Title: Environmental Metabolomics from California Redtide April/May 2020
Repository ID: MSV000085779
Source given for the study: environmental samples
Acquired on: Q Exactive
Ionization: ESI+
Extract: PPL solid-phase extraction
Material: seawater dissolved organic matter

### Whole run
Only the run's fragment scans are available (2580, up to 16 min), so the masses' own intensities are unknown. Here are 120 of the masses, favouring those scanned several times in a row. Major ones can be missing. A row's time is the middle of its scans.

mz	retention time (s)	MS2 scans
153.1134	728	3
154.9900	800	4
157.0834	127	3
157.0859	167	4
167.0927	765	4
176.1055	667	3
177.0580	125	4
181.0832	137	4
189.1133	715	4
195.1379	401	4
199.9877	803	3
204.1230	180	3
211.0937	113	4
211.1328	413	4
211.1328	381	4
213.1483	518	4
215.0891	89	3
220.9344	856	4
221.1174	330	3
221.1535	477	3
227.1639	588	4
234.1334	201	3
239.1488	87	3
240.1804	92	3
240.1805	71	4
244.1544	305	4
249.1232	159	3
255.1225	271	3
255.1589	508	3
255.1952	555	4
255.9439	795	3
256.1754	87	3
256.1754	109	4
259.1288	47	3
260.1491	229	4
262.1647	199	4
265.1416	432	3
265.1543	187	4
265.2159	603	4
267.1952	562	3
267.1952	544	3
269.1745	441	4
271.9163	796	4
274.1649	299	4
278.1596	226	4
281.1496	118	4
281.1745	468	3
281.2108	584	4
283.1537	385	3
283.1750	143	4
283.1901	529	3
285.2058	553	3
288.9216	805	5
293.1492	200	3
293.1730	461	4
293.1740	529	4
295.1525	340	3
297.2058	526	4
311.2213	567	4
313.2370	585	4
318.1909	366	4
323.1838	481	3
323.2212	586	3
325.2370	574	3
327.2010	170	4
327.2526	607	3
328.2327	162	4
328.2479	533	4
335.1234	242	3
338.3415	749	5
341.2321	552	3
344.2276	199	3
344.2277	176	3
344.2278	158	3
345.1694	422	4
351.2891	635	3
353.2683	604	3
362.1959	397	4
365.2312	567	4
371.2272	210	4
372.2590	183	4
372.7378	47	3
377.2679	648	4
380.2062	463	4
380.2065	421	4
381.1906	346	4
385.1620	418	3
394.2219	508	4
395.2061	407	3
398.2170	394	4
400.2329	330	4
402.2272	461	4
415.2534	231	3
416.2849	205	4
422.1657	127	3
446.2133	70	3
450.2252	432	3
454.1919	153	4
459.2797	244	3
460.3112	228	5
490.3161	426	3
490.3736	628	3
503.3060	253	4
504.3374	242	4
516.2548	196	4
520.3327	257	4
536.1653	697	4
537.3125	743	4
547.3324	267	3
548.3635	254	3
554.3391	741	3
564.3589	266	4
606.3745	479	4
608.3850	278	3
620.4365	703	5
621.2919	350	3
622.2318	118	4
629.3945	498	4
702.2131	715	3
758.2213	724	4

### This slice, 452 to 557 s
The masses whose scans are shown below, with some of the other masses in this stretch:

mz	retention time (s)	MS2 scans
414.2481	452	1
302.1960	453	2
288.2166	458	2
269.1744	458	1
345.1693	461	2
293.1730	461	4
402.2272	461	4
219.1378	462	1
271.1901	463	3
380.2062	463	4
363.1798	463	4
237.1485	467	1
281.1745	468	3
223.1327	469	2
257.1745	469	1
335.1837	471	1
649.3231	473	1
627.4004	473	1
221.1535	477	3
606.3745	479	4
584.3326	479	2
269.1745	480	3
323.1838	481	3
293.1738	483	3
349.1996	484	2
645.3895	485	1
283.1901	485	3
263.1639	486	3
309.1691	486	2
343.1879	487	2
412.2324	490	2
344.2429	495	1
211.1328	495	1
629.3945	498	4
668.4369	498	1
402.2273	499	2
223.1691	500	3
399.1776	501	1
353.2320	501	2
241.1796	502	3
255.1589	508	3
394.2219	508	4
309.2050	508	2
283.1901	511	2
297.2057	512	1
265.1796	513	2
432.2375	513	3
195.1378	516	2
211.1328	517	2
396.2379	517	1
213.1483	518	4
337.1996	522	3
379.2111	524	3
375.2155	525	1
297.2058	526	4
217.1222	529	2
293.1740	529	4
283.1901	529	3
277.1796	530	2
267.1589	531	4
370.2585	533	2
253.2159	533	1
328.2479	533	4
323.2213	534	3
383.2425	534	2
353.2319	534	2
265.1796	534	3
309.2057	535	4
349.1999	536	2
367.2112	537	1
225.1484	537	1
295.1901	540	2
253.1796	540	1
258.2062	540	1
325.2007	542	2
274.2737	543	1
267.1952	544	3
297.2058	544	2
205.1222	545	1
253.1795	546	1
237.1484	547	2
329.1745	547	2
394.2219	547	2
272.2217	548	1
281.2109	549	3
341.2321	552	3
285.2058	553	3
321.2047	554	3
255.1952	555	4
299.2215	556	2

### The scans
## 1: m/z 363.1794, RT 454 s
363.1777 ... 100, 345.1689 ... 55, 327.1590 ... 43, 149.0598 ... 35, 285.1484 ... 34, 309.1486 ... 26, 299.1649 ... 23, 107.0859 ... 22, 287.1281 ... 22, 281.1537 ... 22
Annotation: Precursor loses H2O to 345.1689, 2 H2O to 327.1590, 3 H2O to 309.1486, CH2O2 + H2O to 299.1649. Low-mass fragments fit 107.0859 C8H11+.

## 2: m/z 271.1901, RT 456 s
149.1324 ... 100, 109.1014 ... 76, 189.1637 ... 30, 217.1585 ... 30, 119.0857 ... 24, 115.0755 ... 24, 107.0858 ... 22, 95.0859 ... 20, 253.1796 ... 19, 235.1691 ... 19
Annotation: The ion is C15H27O4+.
Assigned peaks: 253.1796 C15H25O3+ | 235.1691 C15H23O2+ | 217.1585 C15H21O+ | 189.1637 C14H21+ | 149.1324 C11H17+ | 119.0857 C9H11+ | 115.0755 C6H11O2+ | 109.1014 C8H13+ | 107.0858 C8H11+ | 95.0859 C7H11+

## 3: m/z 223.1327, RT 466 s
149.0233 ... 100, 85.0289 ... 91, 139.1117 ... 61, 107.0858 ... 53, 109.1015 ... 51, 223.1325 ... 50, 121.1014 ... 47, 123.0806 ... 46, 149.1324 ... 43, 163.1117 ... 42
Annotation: The ion is C13H19O3+.
Assigned peaks: 223.1325 C13H19O3+ precursor | 163.1117 C11H15O+ | 149.1324 C11H17+ | 139.1117 C9H15O+ | 109.1015 C8H13+ | 107.0858 C8H11+ | 85.0289 C4H5O2+

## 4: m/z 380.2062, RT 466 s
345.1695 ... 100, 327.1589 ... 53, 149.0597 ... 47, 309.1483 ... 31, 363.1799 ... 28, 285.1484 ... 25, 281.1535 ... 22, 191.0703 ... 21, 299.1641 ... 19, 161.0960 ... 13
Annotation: Ion C20H30NO6+, likely [M+NH4]+ of C20H26O6; structure open.
Assigned peaks: 363.1799 C20H27O6+ | 345.1695 C20H25O5+ | 327.1589 C20H23O4+ | 309.1483 C20H21O3+ | 299.1641 C19H23O3+ | 285.1484 C18H21O3+ | 281.1535 C19H21O2+ | 191.0703 C11H11O3+ | 161.0960 C11H13O+ | 149.0597 C9H9O2+

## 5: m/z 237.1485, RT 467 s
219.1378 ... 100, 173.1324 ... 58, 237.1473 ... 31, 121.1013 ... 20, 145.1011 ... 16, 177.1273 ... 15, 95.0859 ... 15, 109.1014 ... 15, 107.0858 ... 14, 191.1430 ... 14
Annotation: Ion C14H21O3+, likely [M+H]+ of C14H20O3; structure open.
Assigned peaks: 237.1473 C14H21O3+ precursor | 219.1378 C14H19O2+ | 191.1430 C13H19O+ | 177.1273 C12H17O+ | 173.1324 C13H17+ | 109.1014 C8H13+ | 107.0858 C8H11+ | 95.0859 C7H11+

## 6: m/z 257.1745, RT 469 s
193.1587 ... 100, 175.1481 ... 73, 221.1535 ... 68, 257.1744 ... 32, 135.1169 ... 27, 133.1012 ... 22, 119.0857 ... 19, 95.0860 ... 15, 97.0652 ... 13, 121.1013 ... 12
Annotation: Tentatively the lipid FA 14:2;O2 (C14H24O4, [M+H]+).
Assigned peaks: 257.1744 C14H25O4+ precursor | 221.1535 C14H21O2+ | 193.1587 C13H21O+ | 175.1481 C13H19+ | 119.0857 C9H11+ | 97.0652 C6H9O+ | 95.0860 C7H11+

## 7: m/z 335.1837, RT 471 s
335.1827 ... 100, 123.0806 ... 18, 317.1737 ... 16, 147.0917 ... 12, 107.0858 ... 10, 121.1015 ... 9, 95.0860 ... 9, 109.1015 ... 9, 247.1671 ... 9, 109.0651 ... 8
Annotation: Ion formula probably C17H28NaO5+.
Assigned peaks: 335.1827 C17H28NaO5+ precursor | 317.1737 C17H26NaO4+ | 247.1671 C14H24NaO2+ | 109.1015 C8H13+ | 109.0651 C7H9O+ | 107.0858 C8H11+ | 95.0860 C7H11+

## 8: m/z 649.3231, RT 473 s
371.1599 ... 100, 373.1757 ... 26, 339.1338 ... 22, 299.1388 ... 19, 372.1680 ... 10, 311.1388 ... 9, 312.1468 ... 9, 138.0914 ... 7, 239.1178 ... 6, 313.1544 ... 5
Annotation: Ranked ion formulas (unconfirmed): C35H45N4O8+ 0.18. Low-mass fragments fit 138.0914 C8H12NO+.

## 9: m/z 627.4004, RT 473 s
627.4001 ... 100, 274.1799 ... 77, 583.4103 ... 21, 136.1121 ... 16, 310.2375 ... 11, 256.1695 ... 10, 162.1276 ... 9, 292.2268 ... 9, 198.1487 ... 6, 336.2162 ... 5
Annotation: Ion C36H55N2O7+, likely [M+H]+ of C36H54N2O7; structure open.
Assigned peaks: 627.4001 C36H55N2O7+ precursor | 583.4103 C35H55N2O5+ | 310.2375 C18H32NO3+ | 274.1799 C17H24NO2+ | 256.1695 C17H22NO+ | 198.1487 C11H20NO2+ | 162.1276 C11H16N+ | 136.1121 C9H14N+

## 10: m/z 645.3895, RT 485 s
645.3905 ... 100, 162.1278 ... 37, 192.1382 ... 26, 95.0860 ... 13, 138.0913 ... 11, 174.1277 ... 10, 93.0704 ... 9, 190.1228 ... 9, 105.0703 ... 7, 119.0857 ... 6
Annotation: Ranked ion formulas (unconfirmed): C39H53N2O6+ 0.67. The first would be C39H52N2O6 as [M+H]+. Assuming C39H53N2O6+: assigned ions: 192.1382 C12H18NO+, 190.1228 C12H16NO+, 174.1277 C12H16N+, 162.1278 C11H16N+, 138.0913 C8H12NO+, 119.0857 C9H11+, 105.0703 C8H9+, 95.0860 C7H11+, 93.0704 C7H9+.

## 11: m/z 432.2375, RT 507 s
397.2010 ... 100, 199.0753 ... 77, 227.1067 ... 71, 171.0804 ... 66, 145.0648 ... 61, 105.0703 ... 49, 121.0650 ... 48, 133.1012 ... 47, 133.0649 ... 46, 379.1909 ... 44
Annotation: Ion C24H34NO6+, likely [M+NH4]+ of C24H30O6; structure open.
Assigned peaks: 397.2010 C24H29O5+ | 379.1909 C24H27O4+ | 227.1067 C15H15O2+ | 199.0753 C13H11O2+ | 171.0804 C12H11O+ | 145.0648 C10H9O+ | 133.0649 C9H9O+ | 121.0650 C8H9O+ | 105.0703 C8H9+

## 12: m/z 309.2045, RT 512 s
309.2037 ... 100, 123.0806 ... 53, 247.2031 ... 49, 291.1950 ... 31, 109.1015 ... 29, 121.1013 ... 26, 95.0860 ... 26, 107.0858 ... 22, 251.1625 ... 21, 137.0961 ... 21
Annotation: Precursor loses H2O to 291.1950. Low-mass fragments fit 109.1015 C8H13+, 107.0858 C8H11+, 95.0860 C7H11+.

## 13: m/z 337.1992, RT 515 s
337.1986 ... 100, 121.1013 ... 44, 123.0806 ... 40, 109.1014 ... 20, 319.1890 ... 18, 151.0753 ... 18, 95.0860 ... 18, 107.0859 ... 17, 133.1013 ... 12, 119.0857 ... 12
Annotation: Ranked ion formulas (unconfirmed): C17H30NaO5+ 0.21. Precursor loses H2O to 319.1890. Low-mass fragments fit 119.0857 C9H11+, 109.1014 C8H13+, 107.0859 C8H11+, 95.0860 C7H11+.

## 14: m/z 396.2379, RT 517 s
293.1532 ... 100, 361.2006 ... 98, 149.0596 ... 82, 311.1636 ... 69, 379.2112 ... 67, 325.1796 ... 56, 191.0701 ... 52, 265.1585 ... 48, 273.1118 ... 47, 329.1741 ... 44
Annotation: Ion C21H34NO6+, likely [M+NH4]+ of C21H30O6; structure open.

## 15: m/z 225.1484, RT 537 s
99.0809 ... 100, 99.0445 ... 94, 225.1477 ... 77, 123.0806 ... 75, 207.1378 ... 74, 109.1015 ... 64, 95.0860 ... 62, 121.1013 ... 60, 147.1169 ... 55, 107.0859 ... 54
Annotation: Ion C13H21O3+, likely [M+H]+ of C13H20O3; structure open.
Assigned peaks: 225.1477 C13H21O3+ precursor | 207.1378 C13H19O2+ | 147.1169 C11H15+ | 109.1015 C8H13+ | 107.0859 C8H11+ | 99.0809 C6H11O+ | 99.0445 C5H7O2+ | 95.0860 C7H11+

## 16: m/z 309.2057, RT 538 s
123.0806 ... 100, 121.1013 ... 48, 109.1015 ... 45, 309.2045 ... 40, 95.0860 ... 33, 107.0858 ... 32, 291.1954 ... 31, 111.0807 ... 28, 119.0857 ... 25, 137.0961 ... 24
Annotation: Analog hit: Walleminone | C=C1CC(O)C(O)C(C)C(=O)CC2C1CC2(C)C | [M+H]+ | delta +56.0262 | +C3H4O. (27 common, 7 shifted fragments) So [M+H]+ of C18H28O4. The formula is firmer than the structure.
Assigned peaks: 309.2045 C18H29O4+ precursor | 291.1954 C18H27O3+ | 119.0857 C9H11+ | 111.0807 C7H11O+ | 109.1015 C8H13+ | 107.0858 C8H11+ | 95.0860 C7H11+

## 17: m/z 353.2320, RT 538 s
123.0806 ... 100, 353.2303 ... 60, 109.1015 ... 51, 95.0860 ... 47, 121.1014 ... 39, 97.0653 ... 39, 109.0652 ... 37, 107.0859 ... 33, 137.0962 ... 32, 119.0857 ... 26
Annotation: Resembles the [M+H-H2O]+ spectrum of FA 18:2;O3 (m/z 311.2217); the precursor differs by +C2H2O. 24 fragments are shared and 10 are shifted. That gives C20H33O5+. Treat the relationship as a lead only.
Assigned peaks: 353.2303 C20H33O5+ precursor | 119.0857 C9H11+ | 109.1015 C8H13+ | 109.0652 C7H9O+ | 107.0859 C8H11+ | 97.0653 C6H9O+ | 95.0860 C7H11+

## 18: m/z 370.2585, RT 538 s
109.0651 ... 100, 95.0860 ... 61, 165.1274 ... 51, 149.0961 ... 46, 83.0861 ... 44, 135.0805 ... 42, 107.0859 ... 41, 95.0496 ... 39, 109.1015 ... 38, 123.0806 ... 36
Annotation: Ion C20H36NO5+, likely [M+NH4]+ of C20H32O5; structure open.
Assigned peaks: 165.1274 C11H17O+ | 149.0961 C10H13O+ | 109.1015 C8H13+ | 109.0651 C7H9O+ | 107.0859 C8H11+ | 95.0860 C7H11+ | 95.0496 C6H7O+ | 83.0861 C6H11+

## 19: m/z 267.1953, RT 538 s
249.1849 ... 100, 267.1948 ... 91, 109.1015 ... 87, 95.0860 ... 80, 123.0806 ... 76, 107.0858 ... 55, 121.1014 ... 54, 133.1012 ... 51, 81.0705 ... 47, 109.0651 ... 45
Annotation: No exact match. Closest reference: 5-hydroxyculmorin, CC1(C)C(O)CCC2(C)C3C(O)CC2(C)C(O)C31 ([M+H-H2O]+ 237.1849), shifted by +30.0106 (+CH2O). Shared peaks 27, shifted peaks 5. That gives C16H27O3+. The scaffold is a hypothesis.
Assigned peaks: 267.1948 C16H27O3+ precursor | 249.1849 C16H25O2+ | 109.1015 C8H13+ | 109.0651 C7H9O+ | 107.0858 C8H11+ | 95.0860 C7H11+ | 81.0705 C6H9+

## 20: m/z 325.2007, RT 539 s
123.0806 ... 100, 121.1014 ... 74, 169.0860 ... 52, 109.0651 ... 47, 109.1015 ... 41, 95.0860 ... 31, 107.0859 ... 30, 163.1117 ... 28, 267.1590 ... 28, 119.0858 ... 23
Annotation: The ion is C18H29O5+.
Assigned peaks: 267.1590 C15H23O4+ | 169.0860 C9H13O3+ | 163.1117 C11H15O+ | 119.0858 C9H11+ | 109.1015 C8H13+ | 109.0651 C7H9O+ | 107.0859 C8H11+ | 95.0860 C7H11+

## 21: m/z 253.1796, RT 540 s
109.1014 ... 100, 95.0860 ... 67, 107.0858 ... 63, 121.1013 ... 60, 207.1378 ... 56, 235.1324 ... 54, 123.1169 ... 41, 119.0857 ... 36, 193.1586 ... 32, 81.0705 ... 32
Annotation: The ion is C15H25O3+.
Assigned peaks: 207.1378 C13H19O2+ | 193.1586 C13H21O+ | 123.1169 C9H15+ | 119.0857 C9H11+ | 109.1014 C8H13+ | 107.0858 C8H11+ | 95.0860 C7H11+ | 81.0705 C6H9+

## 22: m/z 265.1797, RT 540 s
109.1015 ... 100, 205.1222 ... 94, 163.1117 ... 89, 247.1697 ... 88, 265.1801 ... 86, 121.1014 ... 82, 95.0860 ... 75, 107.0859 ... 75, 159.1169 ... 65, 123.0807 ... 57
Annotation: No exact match. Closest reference: Nootkatone, C=C(C)C1CCC2=CC(=O)CC(C)C2(C)C1 ([M+H]+ 219.1743), shifted by +46.0055 (+CH2O2). 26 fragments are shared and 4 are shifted. Likely C16H24O3, observed as [M+H]+. The formula is firmer than the structure.
Assigned peaks: 265.1801 C16H25O3+ precursor | 247.1697 C16H23O2+ | 205.1222 C13H17O2+ | 163.1117 C11H15O+ | 159.1169 C12H15+ | 109.1015 C8H13+ | 107.0859 C8H11+ | 95.0860 C7H11+

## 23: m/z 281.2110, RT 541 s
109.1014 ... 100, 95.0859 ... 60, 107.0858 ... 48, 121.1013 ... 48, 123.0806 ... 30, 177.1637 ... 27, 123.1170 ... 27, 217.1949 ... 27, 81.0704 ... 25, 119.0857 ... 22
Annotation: The ion is C17H29O3+.
Assigned peaks: 217.1949 C16H25+ | 177.1637 C13H21+ | 123.1170 C9H15+ | 119.0857 C9H11+ | 109.1014 C8H13+ | 107.0858 C8H11+ | 95.0859 C7H11+ | 81.0704 C6H9+

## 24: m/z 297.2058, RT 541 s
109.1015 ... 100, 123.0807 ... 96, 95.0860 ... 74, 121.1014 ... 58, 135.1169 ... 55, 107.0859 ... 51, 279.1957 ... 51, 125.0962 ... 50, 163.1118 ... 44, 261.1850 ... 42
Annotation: The ion is C17H29O4+.
Assigned peaks: 279.1957 C17H27O3+ | 261.1850 C17H25O2+ | 163.1118 C11H15O+ | 125.0962 C8H13O+ | 109.1015 C8H13+ | 107.0859 C8H11+ | 95.0860 C7H11+

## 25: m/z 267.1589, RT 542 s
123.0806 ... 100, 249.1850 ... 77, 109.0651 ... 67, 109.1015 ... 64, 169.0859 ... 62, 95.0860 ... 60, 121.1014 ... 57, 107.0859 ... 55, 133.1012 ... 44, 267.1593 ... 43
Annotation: The ion is C15H23O4+.
Assigned peaks: 267.1593 C15H23O4+ precursor | 169.0859 C9H13O3+ | 109.1015 C8H13+ | 109.0651 C7H9O+ | 107.0859 C8H11+ | 95.0860 C7H11+

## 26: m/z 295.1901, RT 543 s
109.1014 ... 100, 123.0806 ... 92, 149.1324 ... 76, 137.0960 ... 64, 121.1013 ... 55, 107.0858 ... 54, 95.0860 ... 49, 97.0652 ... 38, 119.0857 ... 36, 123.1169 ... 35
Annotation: The ion is C17H27O4+.
Assigned peaks: 149.1324 C11H17+ | 123.1169 C9H15+ | 119.0857 C9H11+ | 109.1014 C8H13+ | 107.0858 C8H11+ | 97.0652 C6H9O+ | 95.0860 C7H11+

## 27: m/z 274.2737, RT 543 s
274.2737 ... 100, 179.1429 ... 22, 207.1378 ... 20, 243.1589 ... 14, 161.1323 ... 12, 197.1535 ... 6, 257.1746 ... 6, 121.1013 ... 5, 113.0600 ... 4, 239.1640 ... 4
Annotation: Ion formula probably C16H36NO2+. The call may need more than this one scan.

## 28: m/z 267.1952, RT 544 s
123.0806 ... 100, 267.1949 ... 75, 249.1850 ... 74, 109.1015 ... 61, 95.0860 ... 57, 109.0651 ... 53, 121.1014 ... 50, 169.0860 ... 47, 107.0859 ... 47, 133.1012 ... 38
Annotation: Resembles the [M+H-H2O]+ spectrum of 5-hydroxyculmorin (CC1(C)C(O)CCC2(C)C3C(O)CC2(C)C(O)C31, m/z 237.1849); the precursor differs by +CH2O. 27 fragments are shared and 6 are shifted. Ion formula C16H27O3+. The formula is firmer than the structure.
Assigned peaks: 267.1949 C16H27O3+ precursor | 249.1850 C16H25O2+ | 109.1015 C8H13+ | 109.0651 C7H9O+ | 107.0859 C8H11+ | 95.0860 C7H11+

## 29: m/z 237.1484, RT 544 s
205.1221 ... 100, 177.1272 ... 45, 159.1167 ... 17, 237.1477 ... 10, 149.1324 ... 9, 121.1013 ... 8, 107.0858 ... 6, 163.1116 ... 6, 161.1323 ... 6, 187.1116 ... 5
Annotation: Ion C14H21O3+, likely [M+H]+ of C14H20O3; structure open.
Assigned peaks: 237.1477 C14H21O3+ precursor | 205.1221 C13H17O2+ | 187.1116 C13H15O+ | 177.1272 C12H17O+ | 163.1116 C11H15O+ | 161.1323 C12H17+ | 159.1167 C12H15+ | 149.1324 C11H17+ | 107.0858 C8H11+

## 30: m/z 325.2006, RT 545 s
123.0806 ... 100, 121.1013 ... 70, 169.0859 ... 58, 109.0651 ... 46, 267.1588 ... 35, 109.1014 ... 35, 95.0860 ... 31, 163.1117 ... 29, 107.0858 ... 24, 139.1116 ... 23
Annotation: The ion is C18H29O5+.
Assigned peaks: 267.1588 C15H23O4+ | 169.0859 C9H13O3+ | 163.1117 C11H15O+ | 139.1116 C9H15O+ | 109.1014 C8H13+ | 109.0651 C7H9O+ | 107.0858 C8H11+ | 95.0860 C7H11+

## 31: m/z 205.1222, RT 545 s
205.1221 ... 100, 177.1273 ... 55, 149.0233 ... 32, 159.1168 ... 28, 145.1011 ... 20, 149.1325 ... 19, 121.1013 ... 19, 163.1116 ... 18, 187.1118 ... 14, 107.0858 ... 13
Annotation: The ion is C13H17O2+.
Assigned peaks: 205.1221 C13H17O2+ precursor | 187.1118 C13H15O+ | 177.1273 C12H17O+ | 163.1116 C11H15O+ | 159.1168 C12H15+ | 149.1325 C11H17+ | 107.0858 C8H11+

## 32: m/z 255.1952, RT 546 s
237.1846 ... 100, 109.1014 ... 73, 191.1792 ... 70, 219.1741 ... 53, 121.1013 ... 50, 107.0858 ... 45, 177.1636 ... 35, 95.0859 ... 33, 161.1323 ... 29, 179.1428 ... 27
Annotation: The ion is C15H27O3+.
Assigned peaks: 237.1846 C15H25O2+ | 219.1741 C15H23O+ | 191.1792 C14H23+ | 179.1428 C12H19O+ | 177.1636 C13H21+ | 161.1323 C12H17+ | 109.1014 C8H13+ | 107.0858 C8H11+ | 95.0859 C7H11+

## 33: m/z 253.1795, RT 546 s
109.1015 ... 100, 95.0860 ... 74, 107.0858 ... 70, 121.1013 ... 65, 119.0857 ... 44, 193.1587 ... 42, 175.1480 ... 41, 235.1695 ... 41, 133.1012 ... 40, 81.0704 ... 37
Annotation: The ion is C15H25O3+.
Assigned peaks: 235.1695 C15H23O2+ | 193.1587 C13H21O+ | 175.1480 C13H19+ | 119.0857 C9H11+ | 109.1015 C8H13+ | 107.0858 C8H11+ | 95.0860 C7H11+ | 81.0704 C6H9+

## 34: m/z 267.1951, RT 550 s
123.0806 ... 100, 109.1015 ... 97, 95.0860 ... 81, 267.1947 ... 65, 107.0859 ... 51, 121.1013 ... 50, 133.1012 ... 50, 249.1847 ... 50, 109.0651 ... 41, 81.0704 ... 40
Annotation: The ion is C16H27O3+.
Assigned peaks: 267.1947 C16H27O3+ precursor | 249.1847 C16H25O2+ | 109.1015 C8H13+ | 109.0651 C7H9O+ | 107.0859 C8H11+ | 95.0860 C7H11+ | 81.0704 C6H9+

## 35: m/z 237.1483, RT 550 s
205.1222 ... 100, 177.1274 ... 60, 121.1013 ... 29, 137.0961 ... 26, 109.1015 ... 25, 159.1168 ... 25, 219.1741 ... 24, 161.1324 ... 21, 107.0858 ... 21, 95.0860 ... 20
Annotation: The ion is C14H21O3+.
Assigned peaks: 205.1222 C13H17O2+ | 177.1274 C12H17O+ | 161.1324 C12H17+ | 159.1168 C12H15+ | 109.1015 C8H13+ | 107.0858 C8H11+ | 95.0860 C7H11+

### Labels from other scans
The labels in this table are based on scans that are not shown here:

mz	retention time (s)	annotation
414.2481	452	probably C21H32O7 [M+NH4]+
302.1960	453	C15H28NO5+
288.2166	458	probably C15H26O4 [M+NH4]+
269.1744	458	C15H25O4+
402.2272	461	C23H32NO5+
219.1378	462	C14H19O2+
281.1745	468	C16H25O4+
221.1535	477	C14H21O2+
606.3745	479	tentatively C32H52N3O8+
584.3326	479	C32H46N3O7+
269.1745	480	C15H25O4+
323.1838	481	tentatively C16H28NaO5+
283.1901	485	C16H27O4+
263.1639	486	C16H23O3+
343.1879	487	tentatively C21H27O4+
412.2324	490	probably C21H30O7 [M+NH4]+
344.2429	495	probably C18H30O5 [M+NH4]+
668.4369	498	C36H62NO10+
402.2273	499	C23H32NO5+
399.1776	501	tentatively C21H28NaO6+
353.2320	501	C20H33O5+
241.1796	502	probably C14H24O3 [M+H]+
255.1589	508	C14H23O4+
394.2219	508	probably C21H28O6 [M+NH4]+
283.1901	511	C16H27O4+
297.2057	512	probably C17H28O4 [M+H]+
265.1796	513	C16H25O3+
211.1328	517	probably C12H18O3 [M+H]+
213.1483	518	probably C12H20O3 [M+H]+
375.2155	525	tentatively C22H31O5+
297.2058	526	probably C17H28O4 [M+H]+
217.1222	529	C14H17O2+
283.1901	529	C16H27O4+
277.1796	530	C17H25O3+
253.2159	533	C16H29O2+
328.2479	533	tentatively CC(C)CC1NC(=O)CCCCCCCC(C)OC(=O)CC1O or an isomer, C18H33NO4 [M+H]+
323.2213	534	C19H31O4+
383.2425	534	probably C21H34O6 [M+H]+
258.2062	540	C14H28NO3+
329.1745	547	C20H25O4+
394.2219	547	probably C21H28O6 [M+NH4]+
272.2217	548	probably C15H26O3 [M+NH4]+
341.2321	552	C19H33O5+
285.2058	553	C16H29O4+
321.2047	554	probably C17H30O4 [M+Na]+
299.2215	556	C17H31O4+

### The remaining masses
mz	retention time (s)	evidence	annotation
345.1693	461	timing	probably [M+H-H2O]+ of the molecule that gives 380.2062 (C20H26O6)
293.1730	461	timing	probably [M+Na]+ of the molecule that gives 288.2166 (C15H26O4)
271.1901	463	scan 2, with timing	probably [M+H]+ of the molecule that gives 288.2166 (C15H26O4)
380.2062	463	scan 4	probably C20H26O6 [M+NH4]+
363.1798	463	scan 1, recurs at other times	no label (perhaps background, or a peak's tail)
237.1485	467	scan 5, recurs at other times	probably C14H20O3 [M+H]+ (perhaps background, or a peak's tail)
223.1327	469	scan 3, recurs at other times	C13H19O3+ (perhaps background, or a peak's tail)
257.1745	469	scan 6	tentatively FA 14:2;O2, C14H24O4 [M+H]+
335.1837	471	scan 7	tentatively C17H28NaO5+
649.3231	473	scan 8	no label
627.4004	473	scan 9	probably C36H54N2O7 [M+H]+
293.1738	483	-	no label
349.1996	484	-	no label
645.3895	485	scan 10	no label
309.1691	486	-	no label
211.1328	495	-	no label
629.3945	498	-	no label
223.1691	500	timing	probably [M+H-H2O]+ of the molecule that gives 241.1796 (C14H24O3)
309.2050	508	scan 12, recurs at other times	no label (perhaps background, or a peak's tail)
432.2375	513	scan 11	probably C24H30O6 [M+NH4]+
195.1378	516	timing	probably [M+H-H2O]+ of the molecule that gives 213.1483 (C12H20O3)
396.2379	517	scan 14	probably C21H30O6 [M+NH4]+
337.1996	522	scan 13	no label
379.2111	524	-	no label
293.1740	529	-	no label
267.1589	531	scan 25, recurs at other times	C15H23O4+ (perhaps background, or a peak's tail)
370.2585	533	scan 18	probably C20H32O5 [M+NH4]+
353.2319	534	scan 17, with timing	probably [M+H]+ of the molecule that gives 370.2585 (C20H32O5)
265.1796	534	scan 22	probably C16H24O3 [M+H]+
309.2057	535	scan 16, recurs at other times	probably C18H28O4 [M+H]+ (perhaps background, or a peak's tail)
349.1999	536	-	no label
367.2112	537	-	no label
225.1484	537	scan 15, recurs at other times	probably C13H20O3 [M+H]+ (perhaps background, or a peak's tail)
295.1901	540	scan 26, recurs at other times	C17H27O4+ (perhaps background, or a peak's tail)
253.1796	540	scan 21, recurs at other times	C15H25O3+ (perhaps background, or a peak's tail)
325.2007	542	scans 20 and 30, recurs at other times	C18H29O5+ (perhaps background, or a peak's tail)
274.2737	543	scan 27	tentatively C16H36NO2+
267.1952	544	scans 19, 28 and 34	C16H27O3+
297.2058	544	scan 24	C17H29O4+
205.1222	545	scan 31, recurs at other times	C13H17O2+ (perhaps background, or a peak's tail)
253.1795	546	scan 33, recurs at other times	C15H25O3+ (perhaps background, or a peak's tail)
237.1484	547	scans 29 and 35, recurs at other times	probably C14H20O3 [M+H]+ (perhaps background, or a peak's tail)
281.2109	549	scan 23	C17H29O3+
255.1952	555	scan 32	C15H27O3+

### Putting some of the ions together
- At 458 s, 3 masses probably come from one molecule, C15H26O4: 288.2166 [M+NH4]+, 271.1901 [M+H]+ and 293.1730 [M+Na]+.
- At 463 s, 2 masses probably come from one molecule, C20H26O6: 380.2062 [M+NH4]+ and 345.1693 [M+H-H2O]+.
- At 502 s, 2 masses probably come from one molecule, C14H24O3: 241.1796 [M+H]+ and 223.1691 [M+H-H2O]+.
- At 518 s, 2 masses probably come from one molecule, C12H20O3: 213.1483 [M+H]+ and 195.1378 [M+H-H2O]+.
- At 533 s, 2 masses probably come from one molecule, C20H32O5: 370.2585 [M+NH4]+ and 353.2319 [M+H]+.